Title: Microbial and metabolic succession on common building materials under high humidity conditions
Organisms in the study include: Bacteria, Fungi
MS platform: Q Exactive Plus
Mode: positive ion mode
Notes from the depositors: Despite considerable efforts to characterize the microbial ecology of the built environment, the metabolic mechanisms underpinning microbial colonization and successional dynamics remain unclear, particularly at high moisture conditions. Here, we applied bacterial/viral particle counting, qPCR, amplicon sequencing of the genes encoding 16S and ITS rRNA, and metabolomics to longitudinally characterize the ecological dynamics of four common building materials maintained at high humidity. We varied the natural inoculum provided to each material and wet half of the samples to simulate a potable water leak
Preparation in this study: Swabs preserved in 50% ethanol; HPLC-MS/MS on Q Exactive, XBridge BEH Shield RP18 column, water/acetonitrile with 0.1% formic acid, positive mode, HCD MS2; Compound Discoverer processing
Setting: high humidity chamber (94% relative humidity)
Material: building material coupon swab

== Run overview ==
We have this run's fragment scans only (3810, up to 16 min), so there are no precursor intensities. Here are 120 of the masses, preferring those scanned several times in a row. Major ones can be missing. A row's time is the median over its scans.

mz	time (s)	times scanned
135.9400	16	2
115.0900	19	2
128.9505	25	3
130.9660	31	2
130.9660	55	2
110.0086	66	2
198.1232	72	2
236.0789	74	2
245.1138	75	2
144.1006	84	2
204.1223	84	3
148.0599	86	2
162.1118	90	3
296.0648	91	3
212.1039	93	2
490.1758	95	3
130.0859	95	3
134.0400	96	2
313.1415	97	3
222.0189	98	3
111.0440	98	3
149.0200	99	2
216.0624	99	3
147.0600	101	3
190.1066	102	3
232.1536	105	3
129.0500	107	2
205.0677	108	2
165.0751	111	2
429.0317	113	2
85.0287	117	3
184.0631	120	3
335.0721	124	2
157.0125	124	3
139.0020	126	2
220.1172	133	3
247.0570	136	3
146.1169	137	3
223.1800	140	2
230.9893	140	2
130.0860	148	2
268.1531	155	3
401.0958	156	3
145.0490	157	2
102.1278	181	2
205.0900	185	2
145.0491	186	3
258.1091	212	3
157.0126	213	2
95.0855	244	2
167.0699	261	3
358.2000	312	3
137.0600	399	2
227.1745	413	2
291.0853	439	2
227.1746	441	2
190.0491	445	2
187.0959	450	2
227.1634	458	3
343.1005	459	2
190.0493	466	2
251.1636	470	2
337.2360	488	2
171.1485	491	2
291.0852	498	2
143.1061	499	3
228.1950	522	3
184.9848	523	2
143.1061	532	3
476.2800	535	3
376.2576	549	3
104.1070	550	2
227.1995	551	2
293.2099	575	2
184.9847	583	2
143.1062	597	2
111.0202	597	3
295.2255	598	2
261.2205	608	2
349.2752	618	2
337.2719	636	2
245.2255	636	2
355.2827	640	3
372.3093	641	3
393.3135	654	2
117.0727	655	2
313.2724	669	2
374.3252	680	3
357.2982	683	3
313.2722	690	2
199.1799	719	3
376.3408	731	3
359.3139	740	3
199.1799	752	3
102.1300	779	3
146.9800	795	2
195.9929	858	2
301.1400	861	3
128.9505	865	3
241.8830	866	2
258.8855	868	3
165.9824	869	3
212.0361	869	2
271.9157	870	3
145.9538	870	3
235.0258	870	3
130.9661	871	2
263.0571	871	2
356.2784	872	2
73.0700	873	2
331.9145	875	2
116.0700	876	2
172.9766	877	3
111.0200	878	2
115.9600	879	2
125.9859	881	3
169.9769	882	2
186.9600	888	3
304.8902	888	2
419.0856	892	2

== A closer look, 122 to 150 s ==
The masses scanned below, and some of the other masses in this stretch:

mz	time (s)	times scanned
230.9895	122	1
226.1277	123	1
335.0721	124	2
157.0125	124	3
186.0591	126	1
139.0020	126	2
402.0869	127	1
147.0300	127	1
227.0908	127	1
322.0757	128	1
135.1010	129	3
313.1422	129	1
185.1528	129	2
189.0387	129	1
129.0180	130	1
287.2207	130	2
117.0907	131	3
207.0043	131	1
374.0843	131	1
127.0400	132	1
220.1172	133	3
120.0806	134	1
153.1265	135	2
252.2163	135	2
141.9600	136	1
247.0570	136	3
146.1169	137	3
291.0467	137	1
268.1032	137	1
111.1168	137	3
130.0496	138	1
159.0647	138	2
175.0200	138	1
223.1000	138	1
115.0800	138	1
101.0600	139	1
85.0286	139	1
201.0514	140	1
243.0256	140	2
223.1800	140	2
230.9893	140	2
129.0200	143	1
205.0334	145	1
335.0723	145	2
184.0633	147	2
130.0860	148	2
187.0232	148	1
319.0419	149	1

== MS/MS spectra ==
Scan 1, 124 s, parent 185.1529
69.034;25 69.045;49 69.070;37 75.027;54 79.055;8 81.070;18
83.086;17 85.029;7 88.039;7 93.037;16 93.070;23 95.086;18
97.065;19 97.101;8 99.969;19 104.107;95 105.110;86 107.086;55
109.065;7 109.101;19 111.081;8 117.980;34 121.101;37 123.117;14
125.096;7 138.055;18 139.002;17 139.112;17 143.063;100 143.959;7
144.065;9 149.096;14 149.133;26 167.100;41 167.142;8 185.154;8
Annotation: Fragments: 121.101 C9H13+, 107.086 C8H11+, 69.070 C5H9+. Ion C11H21O2+, likely [M+H]+ of C11H20O2; structure open. Much of the strong signal is not assigned to this ion.

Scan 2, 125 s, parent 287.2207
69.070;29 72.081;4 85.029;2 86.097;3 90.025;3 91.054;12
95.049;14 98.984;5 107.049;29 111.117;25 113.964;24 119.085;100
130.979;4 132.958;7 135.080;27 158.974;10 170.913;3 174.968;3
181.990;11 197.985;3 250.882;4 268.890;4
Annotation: Assigned ions: 119.085 C9H11+, 107.049 C7H7O+. Likely 2,2,4-Trimethyl-1,3-pentadienol diisobutyrate, CC(C)C(=O)OCC(C)(C)C(OC(=O)C(C)C)C(C)C (C16H30O4, [M+H]+).
Possible structures for C16H30O4 [M+H]+ (probability): 2,2,4-Trimethyl-1,3-pentadienol diisobutyrate, CC(C)C(=O)OCC(C)(C)C(OC(=O)C(C)C)C(C)C: 0.79; other: 0.21

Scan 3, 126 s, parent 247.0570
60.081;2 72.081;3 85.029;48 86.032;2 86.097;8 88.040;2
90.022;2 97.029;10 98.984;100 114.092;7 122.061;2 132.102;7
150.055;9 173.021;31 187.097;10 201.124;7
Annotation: Peaks explained: 173.021 C3H10O6P+, 98.984 H4O4P+, 85.029 C4H5O2+. [M+H]+ of C6H15O8P; best candidate, uncertain: glycero-3-phospho-(1'-glycerol), O=P(O)(OCC(O)CO)OCC(O)CO.
Possible structures for C6H15O8P [M+H]+ (probability): glycero-3-phospho-(1'-glycerol), O=P(O)(OCC(O)CO)OCC(O)CO: 0.52; bis(1,3-dihydroxypropan-2-yl) hydrogen phosphate, O=P(O)(OC(CO)CO)OC(CO)CO: 0.07; O=P(O)(OCC(O)CO)OC(CO)CO: 0.04; other: 0.37

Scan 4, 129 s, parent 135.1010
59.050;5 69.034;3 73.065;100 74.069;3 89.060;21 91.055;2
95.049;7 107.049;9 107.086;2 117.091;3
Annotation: Assigned product ions: 89.060 C4H9O2+, 73.065 C4H9O+, 59.050 C3H7O+. Likely 2-(2-Ethoxyethoxy)ethanol, CCOCCOCCO (C6H14O3, [M+H]+).
Possible structures for C6H14O3 [M+H]+ (probability): 2-(2-Ethoxyethoxy)ethanol, CCOCCOCCO: 0.80; other: 0.20

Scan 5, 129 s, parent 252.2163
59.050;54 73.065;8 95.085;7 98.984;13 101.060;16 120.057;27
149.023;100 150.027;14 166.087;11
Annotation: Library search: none. Formula: undetermined.

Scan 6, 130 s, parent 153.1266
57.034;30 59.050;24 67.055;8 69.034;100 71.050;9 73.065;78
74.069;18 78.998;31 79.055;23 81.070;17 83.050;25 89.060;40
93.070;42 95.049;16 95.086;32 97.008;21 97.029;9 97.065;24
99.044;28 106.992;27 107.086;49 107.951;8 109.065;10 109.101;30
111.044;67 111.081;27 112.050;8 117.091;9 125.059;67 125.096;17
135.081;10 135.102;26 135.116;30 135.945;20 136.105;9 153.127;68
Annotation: Fragment formulas: 107.086 C8H11+, 73.065 C4H9O+, 69.034 C4H5O+. Ion C10H17O+, likely [M+H]+ of C10H16O; structure open.
Possible structures for C10H16O [M+H]+ (probability): 1(7),8-p-Menthadien-2-ol, C=C1CCC(C(=C)C)CC1O: 0.06; Myrtenol, CC1(C)C2CC=C(CO)C1C2: 0.06; Verbenol, CC1=CC(O)C2CC1C2(C)C: 0.06; Pinocarveol, C=C1C(O)CC2CC1C2(C)C: 0.06; other: 0.76

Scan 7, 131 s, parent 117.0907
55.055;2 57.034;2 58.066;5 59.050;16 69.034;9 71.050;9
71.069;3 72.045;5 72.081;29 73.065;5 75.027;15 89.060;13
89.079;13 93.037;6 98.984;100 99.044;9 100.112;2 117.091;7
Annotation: Assigned ions: 89.060 C4H9O2+, 71.050 C4H7O+, 69.034 C4H5O+, 59.050 C3H7O+. Tentative composition C6H13O2+. Much of the strong signal is not assigned to this ion.

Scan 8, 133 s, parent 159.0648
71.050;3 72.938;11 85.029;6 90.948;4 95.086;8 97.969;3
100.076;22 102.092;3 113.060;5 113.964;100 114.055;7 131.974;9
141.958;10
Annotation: Tentative composition C7H11O4+. May be an in-source fragment. Much of the strong signal is not assigned to this ion.

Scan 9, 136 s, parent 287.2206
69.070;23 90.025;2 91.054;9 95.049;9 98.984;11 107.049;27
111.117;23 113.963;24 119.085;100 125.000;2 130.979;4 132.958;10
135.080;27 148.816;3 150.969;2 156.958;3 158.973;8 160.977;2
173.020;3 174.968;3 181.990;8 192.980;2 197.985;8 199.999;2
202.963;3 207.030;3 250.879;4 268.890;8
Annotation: Fragment formulas: 135.080 C9H11O+, 119.085 C9H11+, 111.117 C8H15+, 107.049 C7H7O+, 95.049 C6H7O+, 69.070 C5H9+. [M+H]+ of C16H30O4; a weak lead is 2,2,4-Trimethyl-1,3-pentadienol diisobutyrate, CC(C)C(=O)OCC(C)(C)C(OC(=O)C(C)C)C(C)C or something close to it.
Possible structures for C16H30O4 [M+H]+ (probability): 2,2,4-Trimethyl-1,3-pentadienol diisobutyrate, CC(C)C(=O)OCC(C)(C)C(OC(=O)C(C)C)C(C)C: 0.37; 2,4,4-trimethylpentane-1,3-diyl bis(2-methylpropanoate), CC(C)C(=O)OCC(C)C(OC(=O)C(C)C)C(C)(C)C: 0.06; other: 0.57

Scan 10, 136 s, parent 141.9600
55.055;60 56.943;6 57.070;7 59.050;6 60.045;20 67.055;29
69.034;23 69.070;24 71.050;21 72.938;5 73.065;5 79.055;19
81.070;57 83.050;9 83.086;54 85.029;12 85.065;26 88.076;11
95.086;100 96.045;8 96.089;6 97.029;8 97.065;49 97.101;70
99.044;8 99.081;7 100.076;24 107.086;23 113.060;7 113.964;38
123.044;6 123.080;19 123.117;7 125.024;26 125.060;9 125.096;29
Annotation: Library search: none. Formula: undetermined.

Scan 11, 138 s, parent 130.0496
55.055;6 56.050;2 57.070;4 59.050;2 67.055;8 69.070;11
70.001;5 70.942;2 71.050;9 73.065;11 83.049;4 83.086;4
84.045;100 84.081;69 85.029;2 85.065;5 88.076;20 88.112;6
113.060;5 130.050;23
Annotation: Fragment formulas: 84.045 C4H6NO+, 71.050 C4H7O+, 55.055 C4H7+. Composition C5H8NO3+; not identified further.

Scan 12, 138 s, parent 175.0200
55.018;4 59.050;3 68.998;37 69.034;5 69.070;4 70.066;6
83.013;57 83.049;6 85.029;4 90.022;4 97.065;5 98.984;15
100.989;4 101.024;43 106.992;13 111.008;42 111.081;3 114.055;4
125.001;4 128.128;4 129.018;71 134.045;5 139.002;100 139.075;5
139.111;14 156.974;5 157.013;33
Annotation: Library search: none. Formula: undetermined.

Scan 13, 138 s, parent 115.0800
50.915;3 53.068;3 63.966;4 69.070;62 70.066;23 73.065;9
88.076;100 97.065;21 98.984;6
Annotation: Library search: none. Formula: undetermined.

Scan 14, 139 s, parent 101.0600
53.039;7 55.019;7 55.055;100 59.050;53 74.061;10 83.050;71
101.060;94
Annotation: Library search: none. Formula: undetermined. Losses from the precursor: H2O to 83.050, C2H2O to 59.050, CH2O2 to 55.055. Fragments with one fitting formula: 83.050 C5H7O+.

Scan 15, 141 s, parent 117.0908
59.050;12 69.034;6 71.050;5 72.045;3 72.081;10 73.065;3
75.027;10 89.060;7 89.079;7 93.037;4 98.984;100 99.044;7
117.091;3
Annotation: Assigned product ions: 89.060 C4H9O2+, 71.050 C4H7O+, 69.034 C4H5O+, 59.050 C3H7O+. Tentative composition C6H13O2+. Much of the strong signal is not assigned to this ion.

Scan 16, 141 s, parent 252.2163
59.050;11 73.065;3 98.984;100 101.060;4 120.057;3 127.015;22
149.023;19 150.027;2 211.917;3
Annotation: Tentative composition C12H30NO4+. The call may need more than this one scan. Much of the strong signal is not assigned to this ion.

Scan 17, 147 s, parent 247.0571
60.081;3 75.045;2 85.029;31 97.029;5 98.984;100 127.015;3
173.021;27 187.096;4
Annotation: Assigned ions: 173.021 C3H10O6P+, 98.984 H4O4P+, 97.029 C5H5O2+, 85.029 C4H5O2+. [M+H]+ of C6H15O8P; best candidate, uncertain: glycero-3-phospho-(1'-glycerol), O=P(O)(OCC(O)CO)OCC(O)CO.
Possible structures for C6H15O8P [M+H]+ (probability): glycero-3-phospho-(1'-glycerol), O=P(O)(OCC(O)CO)OCC(O)CO: 0.53; bis(1,3-dihydroxypropan-2-yl) hydrogen phosphate, O=P(O)(OC(CO)CO)OC(CO)CO: 0.07; O=P(O)(OCC(O)CO)OC(CO)CO: 0.04; other: 0.36

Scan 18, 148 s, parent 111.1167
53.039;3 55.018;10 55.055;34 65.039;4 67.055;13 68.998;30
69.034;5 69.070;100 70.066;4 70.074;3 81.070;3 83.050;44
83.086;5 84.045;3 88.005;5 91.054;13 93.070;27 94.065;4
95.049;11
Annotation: Tentative composition C8H15+.

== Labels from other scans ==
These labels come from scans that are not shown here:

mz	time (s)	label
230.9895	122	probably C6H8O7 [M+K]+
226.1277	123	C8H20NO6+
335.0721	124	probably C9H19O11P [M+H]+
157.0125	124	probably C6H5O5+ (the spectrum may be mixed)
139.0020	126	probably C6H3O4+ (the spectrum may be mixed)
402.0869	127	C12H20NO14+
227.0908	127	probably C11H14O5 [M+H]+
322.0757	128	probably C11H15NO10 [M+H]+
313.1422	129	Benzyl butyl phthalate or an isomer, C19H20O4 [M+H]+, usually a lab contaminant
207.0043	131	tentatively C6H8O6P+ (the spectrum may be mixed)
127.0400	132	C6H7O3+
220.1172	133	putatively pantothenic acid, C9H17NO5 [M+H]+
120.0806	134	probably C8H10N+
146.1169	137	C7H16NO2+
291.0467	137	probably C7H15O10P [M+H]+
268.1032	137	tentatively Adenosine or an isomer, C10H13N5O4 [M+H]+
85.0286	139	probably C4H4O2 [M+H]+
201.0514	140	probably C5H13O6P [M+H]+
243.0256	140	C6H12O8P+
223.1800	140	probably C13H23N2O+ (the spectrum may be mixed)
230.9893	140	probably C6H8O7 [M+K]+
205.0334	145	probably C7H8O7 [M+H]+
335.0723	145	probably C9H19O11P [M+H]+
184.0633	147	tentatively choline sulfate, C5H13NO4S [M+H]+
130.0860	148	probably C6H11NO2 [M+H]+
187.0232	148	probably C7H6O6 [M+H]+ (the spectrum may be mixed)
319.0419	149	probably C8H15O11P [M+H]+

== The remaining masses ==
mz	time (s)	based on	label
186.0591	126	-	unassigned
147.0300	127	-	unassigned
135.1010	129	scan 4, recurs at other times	likely 2-(2-Ethoxyethoxy)ethanol, C6H14O3 [M+H]+, usually a lab contaminant (perhaps background, or a peak's tail)
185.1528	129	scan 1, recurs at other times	probably C11H20O2 [M+H]+ (the spectrum may be mixed) (perhaps background, or a peak's tail)
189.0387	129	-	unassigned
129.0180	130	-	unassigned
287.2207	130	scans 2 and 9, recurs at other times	likely 2,2,4-Trimethyl-1,3-pentadienol diisobutyrate, C16H30O4 [M+H]+, usually a lab contaminant (perhaps background, or a peak's tail)
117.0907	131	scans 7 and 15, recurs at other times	tentatively C6H13O2+ (the spectrum may be mixed) (perhaps background, or a peak's tail)
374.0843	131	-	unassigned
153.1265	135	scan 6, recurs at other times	probably C10H16O [M+H]+ (perhaps background, or a peak's tail)
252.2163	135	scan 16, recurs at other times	tentatively C12H30NO4+ (the spectrum may be mixed) (perhaps background, or a peak's tail)
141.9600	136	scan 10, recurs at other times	unassigned (perhaps background, or a peak's tail)
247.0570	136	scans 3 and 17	tentatively glycero-3-phospho-(1'-glycerol), C6H15O8P [M+H]+
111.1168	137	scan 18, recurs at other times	tentatively C8H15+ (perhaps background, or a peak's tail)
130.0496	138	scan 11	probably C5H8NO3+
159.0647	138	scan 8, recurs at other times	tentatively C7H11O4+ (the spectrum may be mixed) (perhaps background, or a peak's tail)
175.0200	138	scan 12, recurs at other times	unassigned (perhaps background, or a peak's tail)
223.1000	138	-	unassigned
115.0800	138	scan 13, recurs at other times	unassigned (perhaps background, or a peak's tail)
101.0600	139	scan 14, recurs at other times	unassigned (perhaps background, or a peak's tail)
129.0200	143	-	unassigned